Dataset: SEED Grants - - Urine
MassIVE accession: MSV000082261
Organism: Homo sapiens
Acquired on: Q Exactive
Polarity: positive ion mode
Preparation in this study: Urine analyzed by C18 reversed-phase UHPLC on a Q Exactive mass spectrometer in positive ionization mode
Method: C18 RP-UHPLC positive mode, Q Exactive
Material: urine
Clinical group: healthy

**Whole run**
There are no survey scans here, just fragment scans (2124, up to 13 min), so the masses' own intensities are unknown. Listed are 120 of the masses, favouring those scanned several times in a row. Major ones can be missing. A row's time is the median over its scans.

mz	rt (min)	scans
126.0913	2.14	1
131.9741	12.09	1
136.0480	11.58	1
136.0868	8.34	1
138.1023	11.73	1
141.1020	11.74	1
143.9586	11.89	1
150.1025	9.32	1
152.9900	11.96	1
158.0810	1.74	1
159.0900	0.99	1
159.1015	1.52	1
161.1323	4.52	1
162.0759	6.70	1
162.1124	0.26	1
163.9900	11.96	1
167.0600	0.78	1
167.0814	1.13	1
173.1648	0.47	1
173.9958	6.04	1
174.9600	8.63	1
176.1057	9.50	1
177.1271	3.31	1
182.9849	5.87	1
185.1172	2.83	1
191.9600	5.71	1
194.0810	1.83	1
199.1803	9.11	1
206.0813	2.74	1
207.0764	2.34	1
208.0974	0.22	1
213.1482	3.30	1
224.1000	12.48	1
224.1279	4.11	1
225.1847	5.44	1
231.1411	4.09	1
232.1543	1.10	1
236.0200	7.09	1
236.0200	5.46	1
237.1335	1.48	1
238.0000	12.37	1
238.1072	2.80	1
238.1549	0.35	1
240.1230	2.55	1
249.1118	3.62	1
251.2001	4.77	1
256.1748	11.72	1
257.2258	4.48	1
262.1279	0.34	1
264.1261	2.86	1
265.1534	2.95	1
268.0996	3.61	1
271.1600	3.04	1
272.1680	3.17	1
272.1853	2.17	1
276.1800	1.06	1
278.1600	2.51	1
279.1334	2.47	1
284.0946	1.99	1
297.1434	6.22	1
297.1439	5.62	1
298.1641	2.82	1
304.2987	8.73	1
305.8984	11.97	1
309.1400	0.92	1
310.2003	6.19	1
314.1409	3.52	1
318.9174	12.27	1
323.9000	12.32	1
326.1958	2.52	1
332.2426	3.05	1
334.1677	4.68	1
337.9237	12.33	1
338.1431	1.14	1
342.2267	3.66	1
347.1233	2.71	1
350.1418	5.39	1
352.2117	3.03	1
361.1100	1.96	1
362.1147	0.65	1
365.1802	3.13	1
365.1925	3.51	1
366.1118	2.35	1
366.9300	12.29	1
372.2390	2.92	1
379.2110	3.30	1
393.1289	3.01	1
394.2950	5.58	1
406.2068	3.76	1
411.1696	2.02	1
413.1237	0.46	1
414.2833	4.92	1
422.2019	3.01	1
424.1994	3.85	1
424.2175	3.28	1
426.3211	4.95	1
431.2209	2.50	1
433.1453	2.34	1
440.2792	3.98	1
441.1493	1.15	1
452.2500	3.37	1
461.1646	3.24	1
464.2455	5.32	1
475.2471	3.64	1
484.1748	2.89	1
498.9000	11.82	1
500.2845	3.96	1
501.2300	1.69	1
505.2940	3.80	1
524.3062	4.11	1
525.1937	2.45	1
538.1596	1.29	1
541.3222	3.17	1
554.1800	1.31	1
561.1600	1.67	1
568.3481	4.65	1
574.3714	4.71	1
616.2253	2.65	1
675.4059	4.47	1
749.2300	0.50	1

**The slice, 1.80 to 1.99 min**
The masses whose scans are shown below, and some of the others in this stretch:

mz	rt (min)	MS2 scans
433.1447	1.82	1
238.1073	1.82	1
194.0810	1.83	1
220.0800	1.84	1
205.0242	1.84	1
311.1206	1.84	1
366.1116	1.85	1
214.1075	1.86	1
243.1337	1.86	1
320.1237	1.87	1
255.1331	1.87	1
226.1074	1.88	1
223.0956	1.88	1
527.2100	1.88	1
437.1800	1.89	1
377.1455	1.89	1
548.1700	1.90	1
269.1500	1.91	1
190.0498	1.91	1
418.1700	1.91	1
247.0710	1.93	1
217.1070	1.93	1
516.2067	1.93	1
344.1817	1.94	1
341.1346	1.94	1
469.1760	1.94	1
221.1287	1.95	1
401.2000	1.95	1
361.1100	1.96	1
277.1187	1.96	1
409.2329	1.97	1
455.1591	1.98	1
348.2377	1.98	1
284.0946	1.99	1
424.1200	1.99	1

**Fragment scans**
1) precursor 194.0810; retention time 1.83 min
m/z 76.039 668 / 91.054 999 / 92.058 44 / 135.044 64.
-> [M+H]+ of C10H11NO3: Phenylacetylglycine, O=C(O)CNC(=O)Cc1ccccc1. Class: Carboxylic acids and derivatives.
Possible structures for C10H11NO3 [M+H]+ (probability):
- Phenylacetylglycine, O=C(O)CNC(=O)Cc1ccccc1: 0.92
- other: 0.08

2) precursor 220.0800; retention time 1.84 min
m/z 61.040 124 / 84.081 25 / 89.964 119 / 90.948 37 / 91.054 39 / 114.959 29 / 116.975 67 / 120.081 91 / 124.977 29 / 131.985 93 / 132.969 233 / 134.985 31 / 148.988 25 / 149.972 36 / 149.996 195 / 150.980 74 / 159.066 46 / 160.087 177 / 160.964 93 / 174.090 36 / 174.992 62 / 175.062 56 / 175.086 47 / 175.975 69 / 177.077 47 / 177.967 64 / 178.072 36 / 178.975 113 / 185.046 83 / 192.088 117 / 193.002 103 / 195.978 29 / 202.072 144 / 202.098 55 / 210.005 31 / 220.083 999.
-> By mass alone: 120.081 C8H10N+, 91.054 C7H7+, 84.081 C5H10N+.

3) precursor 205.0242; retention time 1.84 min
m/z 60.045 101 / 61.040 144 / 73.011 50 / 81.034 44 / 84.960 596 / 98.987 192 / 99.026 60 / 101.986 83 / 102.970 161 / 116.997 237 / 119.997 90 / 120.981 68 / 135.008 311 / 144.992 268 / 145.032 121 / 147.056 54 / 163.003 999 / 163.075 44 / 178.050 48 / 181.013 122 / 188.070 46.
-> Likely calcium adduct ion: CaC3H9N4O4+.

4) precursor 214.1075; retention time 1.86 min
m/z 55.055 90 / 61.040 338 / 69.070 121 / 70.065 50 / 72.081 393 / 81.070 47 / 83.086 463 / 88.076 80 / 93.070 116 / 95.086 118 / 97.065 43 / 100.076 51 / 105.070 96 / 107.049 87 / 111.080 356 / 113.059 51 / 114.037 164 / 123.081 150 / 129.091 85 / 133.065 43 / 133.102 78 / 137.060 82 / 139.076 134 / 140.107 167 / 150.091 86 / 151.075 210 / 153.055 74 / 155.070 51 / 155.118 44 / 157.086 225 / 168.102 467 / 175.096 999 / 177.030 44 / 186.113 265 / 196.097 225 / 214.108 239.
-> Ion formula C10H16NO4+; adduct and structure open.

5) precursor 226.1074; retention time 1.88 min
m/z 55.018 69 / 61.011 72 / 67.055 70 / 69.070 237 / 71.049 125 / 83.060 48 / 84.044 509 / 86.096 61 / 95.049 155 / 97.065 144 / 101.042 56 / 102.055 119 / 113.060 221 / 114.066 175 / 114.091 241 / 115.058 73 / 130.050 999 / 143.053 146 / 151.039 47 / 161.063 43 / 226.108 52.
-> Ion formula C11H16NO4+; adduct and structure open. Class: Carboxylic acids and derivatives.

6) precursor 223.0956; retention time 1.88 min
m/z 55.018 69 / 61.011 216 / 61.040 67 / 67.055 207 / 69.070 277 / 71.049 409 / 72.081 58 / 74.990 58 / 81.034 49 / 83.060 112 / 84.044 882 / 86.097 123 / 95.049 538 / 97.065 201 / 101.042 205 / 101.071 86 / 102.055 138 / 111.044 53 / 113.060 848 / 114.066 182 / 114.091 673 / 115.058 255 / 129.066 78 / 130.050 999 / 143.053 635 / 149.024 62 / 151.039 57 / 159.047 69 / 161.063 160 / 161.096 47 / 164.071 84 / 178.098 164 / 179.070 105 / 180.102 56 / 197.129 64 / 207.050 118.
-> By mass alone: 114.091 C6H12NO+, 113.060 C6H9O2+, 84.044 C4H6NO+, 71.049 C4H7O+, 69.070 C5H9+.

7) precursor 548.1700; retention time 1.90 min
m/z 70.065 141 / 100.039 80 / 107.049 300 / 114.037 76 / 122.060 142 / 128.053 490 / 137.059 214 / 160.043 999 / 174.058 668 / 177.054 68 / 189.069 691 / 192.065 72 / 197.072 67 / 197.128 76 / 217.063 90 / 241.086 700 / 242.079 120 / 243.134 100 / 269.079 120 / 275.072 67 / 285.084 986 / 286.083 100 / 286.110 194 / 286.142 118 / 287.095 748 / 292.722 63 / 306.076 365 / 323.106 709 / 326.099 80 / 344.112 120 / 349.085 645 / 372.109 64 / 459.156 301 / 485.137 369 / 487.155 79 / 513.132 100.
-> Precursor loses H2O + NH3 to 513.132. By mass alone: 107.049 C7H7O+, 100.039 C4H6NO2+, 70.065 C4H8N+.

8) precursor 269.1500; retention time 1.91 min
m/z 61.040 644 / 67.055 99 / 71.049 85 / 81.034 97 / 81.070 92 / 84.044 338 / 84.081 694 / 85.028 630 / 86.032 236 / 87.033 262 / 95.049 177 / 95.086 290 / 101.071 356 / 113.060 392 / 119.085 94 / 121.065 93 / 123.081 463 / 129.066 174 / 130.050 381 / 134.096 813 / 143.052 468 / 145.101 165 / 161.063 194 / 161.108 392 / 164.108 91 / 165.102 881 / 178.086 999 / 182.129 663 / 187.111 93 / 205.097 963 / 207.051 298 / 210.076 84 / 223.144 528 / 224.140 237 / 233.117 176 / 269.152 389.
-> C13H21N2O4+; most likely C13H20N2O4 as [M+H]+. No structure assigned. Class: Carboxylic acids and derivatives. This scan alone may not settle the call.

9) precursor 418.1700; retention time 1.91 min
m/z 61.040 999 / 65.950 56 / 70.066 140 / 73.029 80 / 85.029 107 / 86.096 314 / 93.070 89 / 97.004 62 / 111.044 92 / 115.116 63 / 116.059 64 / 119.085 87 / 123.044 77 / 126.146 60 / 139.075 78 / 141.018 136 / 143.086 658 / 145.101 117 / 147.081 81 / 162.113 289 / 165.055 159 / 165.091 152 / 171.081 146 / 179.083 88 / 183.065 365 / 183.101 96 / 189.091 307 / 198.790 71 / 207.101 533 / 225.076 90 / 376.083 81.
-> Tentative composition C18H28NO10+.

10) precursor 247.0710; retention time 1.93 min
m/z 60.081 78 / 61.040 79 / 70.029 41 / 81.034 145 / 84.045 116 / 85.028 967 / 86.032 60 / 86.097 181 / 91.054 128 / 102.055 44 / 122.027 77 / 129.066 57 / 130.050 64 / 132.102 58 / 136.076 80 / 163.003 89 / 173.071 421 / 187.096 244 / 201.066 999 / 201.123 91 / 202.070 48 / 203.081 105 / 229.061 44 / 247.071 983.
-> C12H11N2O4+; most likely C12H10N2O4 as [M+H]+. No structure assigned.

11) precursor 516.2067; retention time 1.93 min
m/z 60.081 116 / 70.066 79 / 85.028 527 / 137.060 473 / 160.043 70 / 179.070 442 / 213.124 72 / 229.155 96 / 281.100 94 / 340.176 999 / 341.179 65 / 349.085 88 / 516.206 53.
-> C23H34NO12+; most likely C23H33NO12 as [M+H]+. No structure assigned.
Possible structures for C23H33NO12 [M+H]+ (probability):
- COc1cc(CCC(=O)OC(CC(=O)[O-])C[N+](C)(C)C)ccc1OC1OC(C(=O)O)C(O)C(O)C1O (in silico): 0.15
- other: 0.85

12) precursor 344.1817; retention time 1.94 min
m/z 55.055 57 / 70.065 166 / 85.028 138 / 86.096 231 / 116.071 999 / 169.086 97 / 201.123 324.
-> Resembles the [M+H]+ spectrum of Valylproline (CC(C)C(N)C(=O)N1CCCC1C(=O)O, m/z 215.1390); the precursor differs by +C5H7NO3. That gives C15H25N3O6 ([M+H]+). Treat the relationship as a lead only.

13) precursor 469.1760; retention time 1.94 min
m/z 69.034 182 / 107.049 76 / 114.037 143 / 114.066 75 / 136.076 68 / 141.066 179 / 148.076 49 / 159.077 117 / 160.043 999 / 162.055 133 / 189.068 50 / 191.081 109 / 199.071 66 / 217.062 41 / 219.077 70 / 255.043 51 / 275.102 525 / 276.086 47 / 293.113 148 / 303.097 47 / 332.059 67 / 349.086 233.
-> By mass alone: 141.066 C6H9N2O2+, 136.076 C8H10NO+, 69.034 C4H5O+.

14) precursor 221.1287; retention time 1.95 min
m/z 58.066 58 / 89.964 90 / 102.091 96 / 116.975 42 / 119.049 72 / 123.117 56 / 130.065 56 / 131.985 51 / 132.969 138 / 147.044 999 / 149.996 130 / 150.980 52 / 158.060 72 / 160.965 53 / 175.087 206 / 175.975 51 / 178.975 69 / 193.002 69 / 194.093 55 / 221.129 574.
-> C12H17N2O2+; most likely C12H16N2O2 as [M+H]+. No structure assigned.
Possible structures for C12H16N2O2 [M+H]+ (probability):
- N-(3-aminopropyl)-3-(4-hydroxyphenyl)prop-2-enimidic acid, NCCCNC(=O)C=Cc1ccc(O)cc1: 0.32
- other: 0.68

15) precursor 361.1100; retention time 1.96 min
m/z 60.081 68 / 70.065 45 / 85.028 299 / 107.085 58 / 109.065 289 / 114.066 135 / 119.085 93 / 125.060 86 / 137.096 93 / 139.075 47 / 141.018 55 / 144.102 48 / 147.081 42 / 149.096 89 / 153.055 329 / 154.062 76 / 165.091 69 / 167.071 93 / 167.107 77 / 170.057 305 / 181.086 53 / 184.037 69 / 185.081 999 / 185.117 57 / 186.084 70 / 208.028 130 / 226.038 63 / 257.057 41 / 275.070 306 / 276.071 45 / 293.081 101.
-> C15H21O10+; most likely C15H20O10 as [M+H]+. No structure assigned. Class: Organooxygen compounds.

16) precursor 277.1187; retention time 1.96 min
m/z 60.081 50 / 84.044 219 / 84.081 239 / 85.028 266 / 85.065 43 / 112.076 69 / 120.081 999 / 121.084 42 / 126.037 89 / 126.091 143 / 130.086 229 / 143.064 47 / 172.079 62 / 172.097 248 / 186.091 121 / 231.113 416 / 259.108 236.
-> C14H17N2O4+; most likely C14H16N2O4 as [M+H]+. No structure assigned. Class: Carboxylic acids and derivatives.
Possible structures for C14H16N2O4 [M+H]+ (probability):
- 3-(5-benzyl-3,6-dioxopiperazin-2-yl)propanoic acid, O=C(O)CCC1NC(=O)C(Cc2ccccc2)NC1=O: 0.17
- other: 0.83

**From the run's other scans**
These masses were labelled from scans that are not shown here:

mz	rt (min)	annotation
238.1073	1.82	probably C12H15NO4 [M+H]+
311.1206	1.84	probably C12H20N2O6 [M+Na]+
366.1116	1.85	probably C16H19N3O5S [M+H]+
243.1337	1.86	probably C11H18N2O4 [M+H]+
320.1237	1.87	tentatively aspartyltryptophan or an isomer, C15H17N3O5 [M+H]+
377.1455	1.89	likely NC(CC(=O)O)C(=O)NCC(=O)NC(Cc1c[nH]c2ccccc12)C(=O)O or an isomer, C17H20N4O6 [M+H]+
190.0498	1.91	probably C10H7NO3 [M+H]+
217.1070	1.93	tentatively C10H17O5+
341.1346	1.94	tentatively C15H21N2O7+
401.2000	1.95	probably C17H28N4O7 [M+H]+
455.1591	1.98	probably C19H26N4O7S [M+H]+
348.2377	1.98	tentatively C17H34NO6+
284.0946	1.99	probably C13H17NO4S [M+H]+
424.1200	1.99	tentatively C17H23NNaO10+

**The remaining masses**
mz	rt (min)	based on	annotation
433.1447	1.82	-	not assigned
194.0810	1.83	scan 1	Phenylacetylglycine, C10H11NO3 [M+H]+
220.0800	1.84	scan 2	not assigned
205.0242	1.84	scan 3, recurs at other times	probably a calcium adduct ion (perhaps background, or a peak's tail)
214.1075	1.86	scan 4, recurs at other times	C10H16NO4+ (perhaps background, or a peak's tail)
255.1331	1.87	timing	probably [M+NH4]+ of the molecule that gives 238.1073 (C12H15NO4)
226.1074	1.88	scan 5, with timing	probably [M+H-NH3]+ of the molecule that gives 243.1337 (C11H18N2O4)
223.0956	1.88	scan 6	not assigned
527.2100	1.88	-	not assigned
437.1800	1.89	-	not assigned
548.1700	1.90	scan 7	not assigned
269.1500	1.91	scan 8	probably C13H20N2O4 [M+H]+
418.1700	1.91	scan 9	tentatively C18H28NO10+
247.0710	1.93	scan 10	probably C12H10N2O4 [M+H]+
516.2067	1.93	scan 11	probably C23H33NO12 [M+H]+
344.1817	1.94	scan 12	probably C15H25N3O6 [M+H]+
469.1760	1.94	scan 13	not assigned
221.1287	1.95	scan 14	probably C12H16N2O2 [M+H]+
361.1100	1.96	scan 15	probably C15H20O10 [M+H]+
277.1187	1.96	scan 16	probably C14H16N2O4 [M+H]+
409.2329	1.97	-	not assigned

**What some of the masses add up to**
- At 1.82 min, 2 masses probably come from one molecule, C12H15NO4: 238.1073 [M+H]+ and 255.1331 [M+NH4]+.
- At 1.86 min, 2 masses probably come from one molecule, C11H18N2O4: 243.1337 [M+H]+ and 226.1074 [M+H-NH3]+.